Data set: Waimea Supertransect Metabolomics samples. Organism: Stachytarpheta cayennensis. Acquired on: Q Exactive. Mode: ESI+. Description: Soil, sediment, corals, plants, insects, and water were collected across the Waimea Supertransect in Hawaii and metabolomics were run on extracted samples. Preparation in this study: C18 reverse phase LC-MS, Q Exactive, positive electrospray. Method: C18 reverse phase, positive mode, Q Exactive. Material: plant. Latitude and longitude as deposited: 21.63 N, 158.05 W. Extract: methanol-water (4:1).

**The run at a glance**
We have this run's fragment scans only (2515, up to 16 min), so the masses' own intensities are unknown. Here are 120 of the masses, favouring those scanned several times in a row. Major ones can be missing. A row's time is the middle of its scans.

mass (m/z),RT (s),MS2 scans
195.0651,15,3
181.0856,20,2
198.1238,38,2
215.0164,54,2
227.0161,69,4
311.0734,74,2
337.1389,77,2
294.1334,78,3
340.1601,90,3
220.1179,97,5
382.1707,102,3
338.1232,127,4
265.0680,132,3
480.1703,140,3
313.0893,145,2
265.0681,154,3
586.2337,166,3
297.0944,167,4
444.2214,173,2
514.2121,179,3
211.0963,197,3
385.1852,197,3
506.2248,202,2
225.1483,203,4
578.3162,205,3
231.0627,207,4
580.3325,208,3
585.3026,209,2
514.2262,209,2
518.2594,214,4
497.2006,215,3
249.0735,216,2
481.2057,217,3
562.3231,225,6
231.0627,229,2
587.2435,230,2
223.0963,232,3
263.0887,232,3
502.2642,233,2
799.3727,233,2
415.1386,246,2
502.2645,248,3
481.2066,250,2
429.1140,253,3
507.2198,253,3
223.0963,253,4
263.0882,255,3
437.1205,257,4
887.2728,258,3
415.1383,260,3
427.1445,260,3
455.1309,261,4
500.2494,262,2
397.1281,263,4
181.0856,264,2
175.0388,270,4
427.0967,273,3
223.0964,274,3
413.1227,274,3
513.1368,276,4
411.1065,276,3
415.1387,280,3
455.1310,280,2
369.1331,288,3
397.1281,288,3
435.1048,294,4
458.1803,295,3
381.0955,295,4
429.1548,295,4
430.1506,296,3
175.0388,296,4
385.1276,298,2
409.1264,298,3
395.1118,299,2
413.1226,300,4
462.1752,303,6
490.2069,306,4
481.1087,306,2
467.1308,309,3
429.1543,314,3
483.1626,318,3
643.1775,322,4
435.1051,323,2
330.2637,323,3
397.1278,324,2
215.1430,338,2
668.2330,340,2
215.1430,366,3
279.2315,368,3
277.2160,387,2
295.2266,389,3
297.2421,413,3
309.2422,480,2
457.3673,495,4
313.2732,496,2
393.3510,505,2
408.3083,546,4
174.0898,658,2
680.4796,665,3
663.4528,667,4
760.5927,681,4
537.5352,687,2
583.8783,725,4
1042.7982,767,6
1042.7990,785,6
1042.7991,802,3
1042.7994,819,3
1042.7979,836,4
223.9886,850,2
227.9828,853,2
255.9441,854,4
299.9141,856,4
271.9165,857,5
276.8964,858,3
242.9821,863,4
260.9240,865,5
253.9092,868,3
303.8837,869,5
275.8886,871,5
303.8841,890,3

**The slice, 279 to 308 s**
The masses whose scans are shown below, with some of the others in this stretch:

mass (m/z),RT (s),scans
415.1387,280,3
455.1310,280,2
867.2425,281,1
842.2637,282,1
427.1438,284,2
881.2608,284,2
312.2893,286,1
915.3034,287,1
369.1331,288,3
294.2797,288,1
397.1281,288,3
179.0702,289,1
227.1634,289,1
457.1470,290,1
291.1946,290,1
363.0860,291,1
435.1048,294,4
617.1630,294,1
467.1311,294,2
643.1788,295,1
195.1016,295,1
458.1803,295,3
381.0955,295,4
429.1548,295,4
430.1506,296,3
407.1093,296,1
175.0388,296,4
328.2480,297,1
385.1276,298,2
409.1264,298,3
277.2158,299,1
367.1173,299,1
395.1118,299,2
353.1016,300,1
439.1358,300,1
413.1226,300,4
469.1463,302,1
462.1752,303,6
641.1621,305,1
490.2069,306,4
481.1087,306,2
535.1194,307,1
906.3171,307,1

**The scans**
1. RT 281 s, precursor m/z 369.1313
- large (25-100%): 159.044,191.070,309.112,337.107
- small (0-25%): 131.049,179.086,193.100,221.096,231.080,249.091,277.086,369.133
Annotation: The ion is C21H21O6+. Confidence 0.98.
Peak formulas, by exact mass: 369.133 C21H21O6+ precursor | 337.107 C20H17O5+ loss of CH4O | 309.112 C19H17O4+ loss of C2H4O2 | 277.086 C18H13O3+ loss of C3H8O3 | 249.091 C17H13O2+ loss of C4H8O4 | 221.096 C16H13O+ loss of C5H8O5 | 191.070 C11H11O3+ loss of C10H10O3 | 159.044 C10H7O2+ | 131.049 C9H7O+

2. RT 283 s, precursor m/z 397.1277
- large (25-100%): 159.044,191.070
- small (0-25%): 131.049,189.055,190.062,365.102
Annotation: The ion is C22H21O7+. Confidence 0.99.
Peak formulas, by exact mass: 365.102 C21H17O6+ loss of CH4O | 191.070 C11H11O3+ | 189.055 C11H9O3+ | 159.044 C10H7O2+ | 131.049 C9H7O+

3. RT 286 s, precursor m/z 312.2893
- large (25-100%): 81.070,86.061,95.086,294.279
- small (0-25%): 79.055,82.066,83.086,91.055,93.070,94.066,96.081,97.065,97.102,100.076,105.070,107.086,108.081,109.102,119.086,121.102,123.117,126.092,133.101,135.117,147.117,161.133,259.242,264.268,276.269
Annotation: Tentatively the lipid SPB 19:2;O2 (C19H37NO2, [M+H]+). Confidence 0.86.
Peak formulas, by exact mass: 294.279 C19H36NO+ loss of H2O | 276.269 C19H34N+ loss of 2 H2O | 264.268 C18H34N+ loss of CH4O2 | 259.242 C19H31+ loss of 2 H2O + NH3 | 161.133 C12H17+ | 147.117 C11H15+ | 135.117 C10H15+ | 133.101 C10H13+ | 123.117 C9H15+ loss of C10H23NO2 | 121.102 C9H13+ | 119.086 C9H11+ | 109.102 C8H13+ | 108.081 C7H10N+ | 107.086 C8H11+ | 105.070 C8H9+ | 100.076 C5H10NO+ | 97.102 C7H13+ | 95.086 C7H11+ | 94.066 C6H8N+ | 93.070 C7H9+ | 91.055 C7H7+ | 86.061 C4H8NO+ | 83.086 C6H11+ | 81.070 C6H9+ | 79.055 C6H7+

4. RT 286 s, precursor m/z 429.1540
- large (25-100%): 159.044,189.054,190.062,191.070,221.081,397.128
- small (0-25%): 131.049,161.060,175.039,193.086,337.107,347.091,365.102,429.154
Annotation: C23H25O8+; most likely C23H24O8 as [M+H]+. No structure assigned. Confidence 0.88.
Chance of each structure for C23H24O8 [M+H]+: COC(=O)C=Cc1ccc(OCOc2ccc(C=CC(=O)OC)cc2OC)c(OC)c1, p=0.18 | COC(=O)C=Cc1cc(OC)c2c(c1)C(C(=O)OC)C(c1ccc(OC)c(OC)c1)O2, p=0.07 | something else, p=0.75
Peak formulas, by exact mass: 429.154 C23H25O8+ precursor | 397.128 C22H21O7+ loss of CH4O | 365.102 C21H17O6+ | 347.091 C21H15O5+ | 221.081 C12H13O4+ | 193.086 C11H13O3+ | 191.070 C11H11O3+ | 190.062 C11H10O3+• | 189.054 C11H9O3+ | 175.039 C10H7O3+ | 161.060 C10H9O2+ | 159.044 C10H7O2+ | 131.049 C9H7O+

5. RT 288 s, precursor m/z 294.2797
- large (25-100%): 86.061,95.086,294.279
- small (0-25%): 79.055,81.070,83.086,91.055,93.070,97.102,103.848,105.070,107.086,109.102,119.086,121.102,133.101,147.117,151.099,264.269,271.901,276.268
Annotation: Comes out with scan 3, and together they fit one molecule, C19H37NO2, as [M+H]+ there and [M+H-H2O]+ here. The ion is then C19H36NO+.
Peak formulas, by exact mass: 294.279 C19H36NO+ precursor | 276.268 C19H34N+ loss of H2O | 264.269 C18H34N+ loss of CH2O | 147.117 C11H15+ | 133.101 C10H13+ | 121.102 C9H13+ loss of C10H23NO | 119.086 C9H11+ | 109.102 C8H13+ loss of C11H23NO | 107.086 C8H11+ loss of C11H25NO | 105.070 C8H9+ | 97.102 C7H13+ loss of C12H23NO | 95.086 C7H11+ loss of C12H25NO | 93.070 C7H9+ | 91.055 C7H7+ | 86.061 C4H8NO+ | 83.086 C6H11+ | 81.070 C6H9+ | 79.055 C6H7+

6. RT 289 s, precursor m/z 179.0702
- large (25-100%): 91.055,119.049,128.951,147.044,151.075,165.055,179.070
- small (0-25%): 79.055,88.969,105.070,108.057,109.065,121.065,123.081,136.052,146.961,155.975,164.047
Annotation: Level 3: related to the [M+H-H2O]+ ion of IsoFerulic acid, COc1ccc(C=CC(=O)O)cc1O, with +H2 (+2.0157 Da). That gives C10H11O3+. Reads as two more hydrogens (a reduced form). Treat the relationship as a lead only.
Peak formulas, by exact mass: 179.070 C10H11O3+ precursor | 165.055 C9H9O3+ loss of CH2 | 164.047 C9H8O3+• | 151.075 C9H11O2+ loss of CO | 147.044 C9H7O2+ loss of CH4O | 123.081 C8H11O+ loss of C2O2 | 121.065 C8H9O+ loss of C2H2O2 | 119.049 C8H7O+ loss of C2H4O2 | 109.065 C7H9O+ loss of C3H2O2 | 105.070 C8H9+ loss of C2H2O3 | 91.055 C7H7+ loss of C3H4O3 | 79.055 C6H7+ loss of C4H4O3

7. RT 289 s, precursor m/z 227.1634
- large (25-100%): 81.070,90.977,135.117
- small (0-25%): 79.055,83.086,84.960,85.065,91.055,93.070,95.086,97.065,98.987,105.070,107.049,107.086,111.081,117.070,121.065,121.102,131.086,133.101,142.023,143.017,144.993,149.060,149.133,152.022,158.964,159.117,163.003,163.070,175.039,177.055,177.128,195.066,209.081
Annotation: C13H23O3+; most likely C13H22O3 as [M+H]+. No structure assigned. Confidence 0.87.
Chance of each structure for C13H22O3 [M+H]+: methyl 7-(2-oxocyclopentyl)heptanoate, COC(=O)CCCCCCC1CCCC1=O, p=0.10 | Methyl dihydrojasmonate, CCCCCC1C(=O)CCC1CC(=O)OC, p=0.03 | something else, p=0.87
Peak formulas, by exact mass: 177.128 C12H17O+ | 159.117 C12H15+ | 149.133 C11H17+ loss of C2H6O3 | 135.117 C10H15+ loss of C3H8O3 | 133.101 C10H13+ | 131.086 C10H11+ | 121.102 C9H13+ loss of C4H10O3 | 121.065 C8H9O+ | 117.070 C9H9+ | 111.081 C7H11O+ loss of C6H12O2 | 107.086 C8H11+ loss of C5H12O3 | 107.049 C7H7O+ | 105.070 C8H9+ | 97.065 C6H9O+ loss of C7H14O2 | 95.086 C7H11+ loss of C6H12O3 | 93.070 C7H9+ loss of C6H14O3 | 91.055 C7H7+ | 85.065 C5H9O+ loss of C8H14O2 | 81.070 C6H9+ loss of C7H14O3 | 79.055 C6H7+ loss of C7H16O3

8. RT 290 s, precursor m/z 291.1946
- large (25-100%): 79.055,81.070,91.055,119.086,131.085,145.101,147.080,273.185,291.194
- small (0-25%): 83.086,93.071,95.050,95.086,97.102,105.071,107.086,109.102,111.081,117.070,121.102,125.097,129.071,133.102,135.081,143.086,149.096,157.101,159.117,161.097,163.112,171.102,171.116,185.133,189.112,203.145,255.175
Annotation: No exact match. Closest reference: FA 18:2;O3 ([M+H-2H2O]+ 293.2111), shifted by -2.0157 (-H2). That gives C18H27O3+. The scaffold is a hypothesis.
Peak formulas, by exact mass: 291.194 C18H27O3+ precursor | 273.185 C18H25O2+ loss of H2O | 255.175 C18H23O+ loss of 2 H2O | 171.116 C13H15+ loss of C5H12O3 | 163.112 C11H15O+ loss of C7H12O2 | 161.097 C11H13O+ loss of C7H14O2 | 159.117 C12H15+ loss of C6H12O3 | 157.101 C12H13+ loss of C6H14O3 | 149.096 C10H13O+ loss of C8H14O2 | 147.080 C10H11O+ loss of C8H16O2 | 145.101 C11H13+ loss of C7H14O3 | 143.086 C11H11+ loss of C7H16O3 | 135.081 C9H11O+ loss of C9H16O2 | 133.102 C10H13+ loss of C8H14O3 | 131.085 C10H11+ loss of C8H16O3 | 129.071 C10H9+ loss of C8H18O3 | 125.097 C8H13O+ loss of C10H14O2 | 121.102 C9H13+ loss of C9H14O3 | 119.086 C9H11+ loss of C9H16O3 | 117.070 C9H9+ loss of C9H18O3 | 109.102 C8H13+ loss of C10H14O3 | 107.086 C8H11+ loss of C10H16O3 | 105.071 C8H9+ loss of C10H18O3 | 97.102 C7H13+ loss of C11H14O3 | 95.086 C7H11+ loss of C11H16O3 | 95.050 C6H7O+ loss of C12H20O2 | 93.071 C7H9+ loss of C11H18O3 | 91.055 C7H7+ | 83.086 C6H11+ | 81.070 C6H9+ | 79.055 C6H7+

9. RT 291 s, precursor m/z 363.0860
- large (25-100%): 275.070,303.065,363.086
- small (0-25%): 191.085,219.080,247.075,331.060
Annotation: Ion formula probably C21H15O6+. Confidence 0.81.
Peak formulas, by exact mass: 363.086 C21H15O6+ precursor | 331.060 C20H11O5+ loss of CH4O | 303.065 C19H11O4+ loss of C2H4O2 | 275.070 C18H11O3+ loss of C3H4O3 | 247.075 C17H11O2+ loss of C4H4O4 | 219.080 C16H11O+ loss of C5H4O5

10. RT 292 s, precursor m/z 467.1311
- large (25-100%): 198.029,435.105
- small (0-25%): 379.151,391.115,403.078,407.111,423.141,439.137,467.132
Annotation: C23H24NaO9+; most likely C23H24O9 as [M+Na]+. No structure assigned. Confidence 0.93.
Peak formulas, by exact mass: 467.132 C23H24NaO9+ precursor | 439.137 C22H24NaO8+ loss of CO | 435.105 C22H20NaO8+ loss of CH4O | 423.141 C22H24NaO7+ loss of CO2 | 391.115 C21H20NaO6+ loss of C2H4O3 | 379.151 C21H24NaO5+ loss of C2O4 | 198.029 C10H7NaO3+•

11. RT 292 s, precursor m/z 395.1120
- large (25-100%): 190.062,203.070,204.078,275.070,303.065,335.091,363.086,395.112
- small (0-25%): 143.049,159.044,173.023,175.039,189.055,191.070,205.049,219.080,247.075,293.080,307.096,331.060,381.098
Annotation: The ion is C22H19O7+. Confidence 0.94.
Peak formulas, by exact mass: 395.112 C22H19O7+ precursor | 381.098 C21H17O7+ loss of CH2 | 363.086 C21H15O6+ loss of CH4O | 331.060 C20H11O5+ | 303.065 C19H11O4+ loss of C3H8O3 | 275.070 C18H11O3+ loss of C4H8O4 | 247.075 C17H11O2+ loss of C5H8O5 | 219.080 C16H11O+ loss of C6H8O6 | 205.049 C11H9O4+ loss of C11H10O3 | 204.078 C12H12O3+• | 203.070 C12H11O3+ loss of C10H8O4 | 191.070 C11H11O3+ | 190.062 C11H10O3+• | 189.055 C11H9O3+ | 175.039 C10H7O3+ | 159.044 C10H7O2+ | 143.049 C10H7O+

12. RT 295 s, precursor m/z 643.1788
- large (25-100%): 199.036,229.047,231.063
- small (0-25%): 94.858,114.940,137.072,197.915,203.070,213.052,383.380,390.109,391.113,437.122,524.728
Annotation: C33H32NaO12+; most likely C33H32O12 as [M+Na]+. No structure assigned. Confidence 0.93.
Chance of each structure for C33H32O12 [M+Na]+: COC(=O)C=Cc1ccc(OC(=Cc2ccc(OC(=Cc3ccc(OC)c(OC)c3)C(=O)OC)c(OC)c2)C(=O)O)c(OC)c1 (in silico), p=0.06 | CCOC(=O)C=Cc1cc(OC)c(O)c(-c2cc(C=C(Oc3ccc(C=CC(=O)OC)cc3OC)C(=O)O)cc(OC)c2O)c1 (in silico), p=0.06 | something else, p=0.88
Peak formulas, by exact mass: 437.122 C22H22NaO8+ | 231.063 C11H12NaO4+ | 229.047 C11H10NaO4+ | 213.052 C11H10NaO3+ | 203.070 C12H11O3+

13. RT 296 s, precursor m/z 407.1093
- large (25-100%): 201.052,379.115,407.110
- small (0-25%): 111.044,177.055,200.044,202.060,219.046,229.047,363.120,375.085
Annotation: The ion is C21H20NaO7+. This ion alone may not settle the call. Confidence 0.97.
Peak formulas, by exact mass: 407.110 C21H20NaO7+ precursor | 379.115 C20H20NaO6+ loss of CO | 375.085 C20H16NaO6+ loss of CH4O | 363.120 C20H20NaO5+ loss of CO2 | 229.047 C11H10NaO4+ loss of C10H10O3 | 201.052 C10H10NaO3+ | 177.055 C10H9O3+ | 111.044 C6H7O2+

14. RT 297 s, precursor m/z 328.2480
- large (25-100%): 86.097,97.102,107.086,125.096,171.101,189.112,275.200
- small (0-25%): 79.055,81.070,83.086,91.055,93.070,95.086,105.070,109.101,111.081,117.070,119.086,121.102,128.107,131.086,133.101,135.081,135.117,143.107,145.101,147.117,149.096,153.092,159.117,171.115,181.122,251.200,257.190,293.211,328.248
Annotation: The ion is C18H34NO4+. Confidence 1.00.
Peak formulas, by exact mass: 328.248 C18H34NO4+ precursor | 293.211 C18H29O3+ loss of H2O + NH3 | 275.200 C18H27O2+ loss of 2 H2O + NH3 | 257.190 C18H25O+ | 251.200 C16H27O2+ loss of C2H7NO2 | 189.112 C9H17O4+ loss of C9H17N | 171.101 C9H15O3+ loss of C9H19NO | 159.117 C12H15+ | 153.092 C9H13O2+ loss of C9H21NO2 | 149.096 C10H13O+ | 147.117 C11H15+ | 145.101 C11H13+ | 143.107 C8H15O2+ loss of C10H19NO2 | 135.117 C10H15+ loss of C8H19NO4 | 135.081 C9H11O+ | 133.101 C10H13+ | 131.086 C10H11+ | 125.096 C8H13O+ | 121.102 C9H13+ | 119.086 C9H11+ | 117.070 C9H9+ | 111.081 C7H11O+ | 109.101 C8H13+ | 107.086 C8H11+ | 105.070 C8H9+ | 97.102 C7H13+ | 95.086 C7H11+ | 93.070 C7H9+ | 91.055 C7H7+ | 83.086 C6H11+ | 81.070 C6H9+ | 79.055 C6H7+

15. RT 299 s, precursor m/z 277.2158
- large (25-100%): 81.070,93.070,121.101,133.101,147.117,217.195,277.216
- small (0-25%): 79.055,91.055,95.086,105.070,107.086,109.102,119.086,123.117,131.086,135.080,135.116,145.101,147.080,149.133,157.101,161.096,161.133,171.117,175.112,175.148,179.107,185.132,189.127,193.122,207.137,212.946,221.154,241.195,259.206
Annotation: The ion is C18H29O2+. Confidence 1.00. Likely class: Fatty Acyls.
Peak formulas, by exact mass: 277.216 C18H29O2+ precursor | 259.206 C18H27O+ loss of H2O | 241.195 C18H25+ loss of 2 H2O | 221.154 C14H21O2+ loss of C4H8 | 217.195 C16H25+ loss of C2H4O2 | 207.137 C13H19O2+ loss of C5H10 | 193.122 C12H17O2+ loss of C6H12 | 189.127 C13H17O+ loss of C5H12O | 179.107 C11H15O2+ loss of C7H14 | 175.148 C13H19+ loss of C5H10O2 | 175.112 C12H15O+ loss of C6H14O | 161.133 C12H17+ loss of C6H12O2 | 161.096 C11H13O+ loss of C7H16O | 149.133 C11H17+ loss of C7H12O2 | 147.117 C11H15+ loss of C7H14O2 | 147.080 C10H11O+ loss of C8H18O | 145.101 C11H13+ loss of C7H16O2 | 135.116 C10H15+ loss of C8H14O2 | 135.080 C9H11O+ loss of C9H18O | 133.101 C10H13+ loss of C8H16O2 | 131.086 C10H11+ loss of C8H18O2 | 123.117 C9H15+ loss of C9H14O2 | 121.101 C9H13+ loss of C9H16O2 | 119.086 C9H11+ loss of C9H18O2 | 109.102 C8H13+ loss of C10H16O2 | 107.086 C8H11+ loss of C10H18O2 | 105.070 C8H9+ loss of C10H20O2 | 95.086 C7H11+ loss of C11H18O2 | 93.070 C7H9+ loss of C11H20O2 | 91.055 C7H7+ loss of C11H22O2 | 81.070 C6H9+ loss of C12H20O2 | 79.055 C6H7+ loss of C12H22O2

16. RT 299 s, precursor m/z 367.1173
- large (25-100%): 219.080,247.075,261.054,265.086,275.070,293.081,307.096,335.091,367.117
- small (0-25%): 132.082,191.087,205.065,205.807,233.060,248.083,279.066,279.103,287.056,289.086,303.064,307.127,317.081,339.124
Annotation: The ion is C21H19O6+. Confidence 0.99.
Peak formulas, by exact mass: 367.117 C21H19O6+ precursor | 339.124 C20H19O5+ loss of CO | 335.091 C20H15O5+ loss of CH4O | 317.081 C20H13O4+ | 307.096 C19H15O4+ loss of C2H4O2 | 293.081 C18H13O4+ loss of C3H6O2 | 289.086 C19H13O3+ loss of C2H6O3 | 287.056 C15H11O6+ loss of C6H8 | 279.103 C18H15O3+ loss of C3H4O3 | 279.066 C17H11O4+ loss of C4H8O2 | 275.070 C18H11O3+ loss of C3H8O3 | 265.086 C17H13O3+ loss of C4H6O3 | 261.054 C17H9O3+ loss of C4H10O3 | 247.075 C17H11O2+ loss of C4H8O4 | 233.060 C16H9O2+ loss of C5H10O4 | 219.080 C16H11O+ loss of C5H8O5 | 205.065 C15H9O+ loss of C6H10O5 | 191.087 C15H11+ loss of C6H8O6

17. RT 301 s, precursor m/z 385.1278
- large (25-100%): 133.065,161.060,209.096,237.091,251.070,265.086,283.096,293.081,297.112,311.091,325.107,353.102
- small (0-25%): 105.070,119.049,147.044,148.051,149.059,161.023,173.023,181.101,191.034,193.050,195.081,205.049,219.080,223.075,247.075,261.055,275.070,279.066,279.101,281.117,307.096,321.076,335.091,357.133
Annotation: The ion is C21H21O7+. Confidence 0.99.
Peak formulas, by exact mass: 357.133 C20H21O6+ loss of CO | 353.102 C20H17O6+ loss of CH4O | 335.091 C20H15O5+ | 325.107 C19H17O5+ loss of C2H4O2 | 321.076 C19H13O5+ | 311.091 C18H15O5+ loss of C3H6O2 | 307.096 C19H15O4+ loss of C2H6O3 | 297.112 C18H17O4+ loss of C3H4O3 | 293.081 C18H13O4+ loss of C3H8O3 | 283.096 C17H15O4+ loss of C4H6O3 | 281.117 C18H17O3+ loss of C3H4O4 | 279.101 C18H15O3+ loss of C3H6O4 | 279.066 C17H11O4+ loss of C4H10O3 | 275.070 C18H11O3+ | 265.086 C17H13O3+ loss of C4H8O4 | 251.070 C16H11O3+ loss of C5H10O4 | 247.075 C17H11O2+ loss of C4H10O5 | 237.091 C16H13O2+ loss of C5H8O5 | 223.075 C15H11O2+ loss of C6H10O5 | 219.080 C16H11O+ loss of C5H10O6 | 209.096 C15H13O+ loss of C6H8O6 | 205.049 C11H9O4+ loss of C10H12O3 | 195.081 C14H11O+ loss of C7H10O6 | 193.050 C10H9O4+ loss of C11H12O3 | 191.034 C10H7O4+ loss of C11H14O3 | 181.101 C14H13+ | 161.060 C10H9O2+ | 161.023 C9H5O3+ | 149.059 C9H9O2+ | 147.044 C9H7O2+ | 133.065 C9H9O+ | 119.049 C8H7O+ | 105.070 C8H9+

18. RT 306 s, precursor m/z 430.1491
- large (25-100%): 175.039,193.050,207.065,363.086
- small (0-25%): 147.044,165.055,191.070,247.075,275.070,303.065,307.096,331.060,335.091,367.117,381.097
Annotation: The ion is C22H24NO8+. Confidence 0.98.
Peak formulas, by exact mass: 381.097 C21H17O7+ | 363.086 C21H15O6+ | 335.091 C20H15O5+ | 331.060 C20H11O5+ | 307.096 C19H15O4+ loss of C3H9NO4 | 303.065 C19H11O4+ | 207.065 C11H11O4+ | 193.050 C10H9O4+ | 175.039 C10H7O3+ | 165.055 C9H9O3+ | 147.044 C9H7O2+

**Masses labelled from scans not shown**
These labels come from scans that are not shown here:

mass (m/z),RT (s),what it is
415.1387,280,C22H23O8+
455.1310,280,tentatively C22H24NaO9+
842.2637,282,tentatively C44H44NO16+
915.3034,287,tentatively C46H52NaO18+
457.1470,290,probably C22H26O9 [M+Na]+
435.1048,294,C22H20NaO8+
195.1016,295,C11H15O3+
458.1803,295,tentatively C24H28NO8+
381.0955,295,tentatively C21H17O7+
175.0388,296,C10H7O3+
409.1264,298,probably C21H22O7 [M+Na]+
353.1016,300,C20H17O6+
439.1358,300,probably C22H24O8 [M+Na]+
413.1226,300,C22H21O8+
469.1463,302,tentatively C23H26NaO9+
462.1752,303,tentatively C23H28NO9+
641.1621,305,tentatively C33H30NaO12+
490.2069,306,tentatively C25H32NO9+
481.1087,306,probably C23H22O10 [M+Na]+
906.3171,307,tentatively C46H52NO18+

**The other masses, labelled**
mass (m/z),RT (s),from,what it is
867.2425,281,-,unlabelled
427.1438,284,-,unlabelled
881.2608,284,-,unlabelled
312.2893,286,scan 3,"tentatively SPB 19:2;O2, C19H37NO2 [M+H]+"
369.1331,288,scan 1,C21H21O6+
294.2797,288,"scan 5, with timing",probably [M+H-H2O]+ of the molecule that gives 312.2893 (tentatively SPB 19:2;O2)
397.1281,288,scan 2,C22H21O7+
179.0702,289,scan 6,C10H11O3+
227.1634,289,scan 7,probably C13H22O3 [M+H]+
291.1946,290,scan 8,C18H27O3+
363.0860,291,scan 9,tentatively C21H15O6+
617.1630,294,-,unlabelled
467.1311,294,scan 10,probably C23H24O9 [M+Na]+
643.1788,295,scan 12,probably C33H32O12 [M+Na]+
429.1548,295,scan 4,probably C23H24O8 [M+H]+
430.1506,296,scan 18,C22H24NO8+
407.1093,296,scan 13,probably C21H20NaO7+
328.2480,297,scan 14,C18H34NO4+
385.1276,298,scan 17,C21H21O7+
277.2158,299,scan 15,C18H29O2+
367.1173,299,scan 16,C21H19O6+
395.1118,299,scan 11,C22H19O7+
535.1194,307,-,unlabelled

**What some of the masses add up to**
- At 286 s, 2 masses probably come from one molecule, tentatively SPB 19:2;O2 (C19H37NO2): 312.2893 [M+H]+ and 294.2797 [M+H-H2O]+.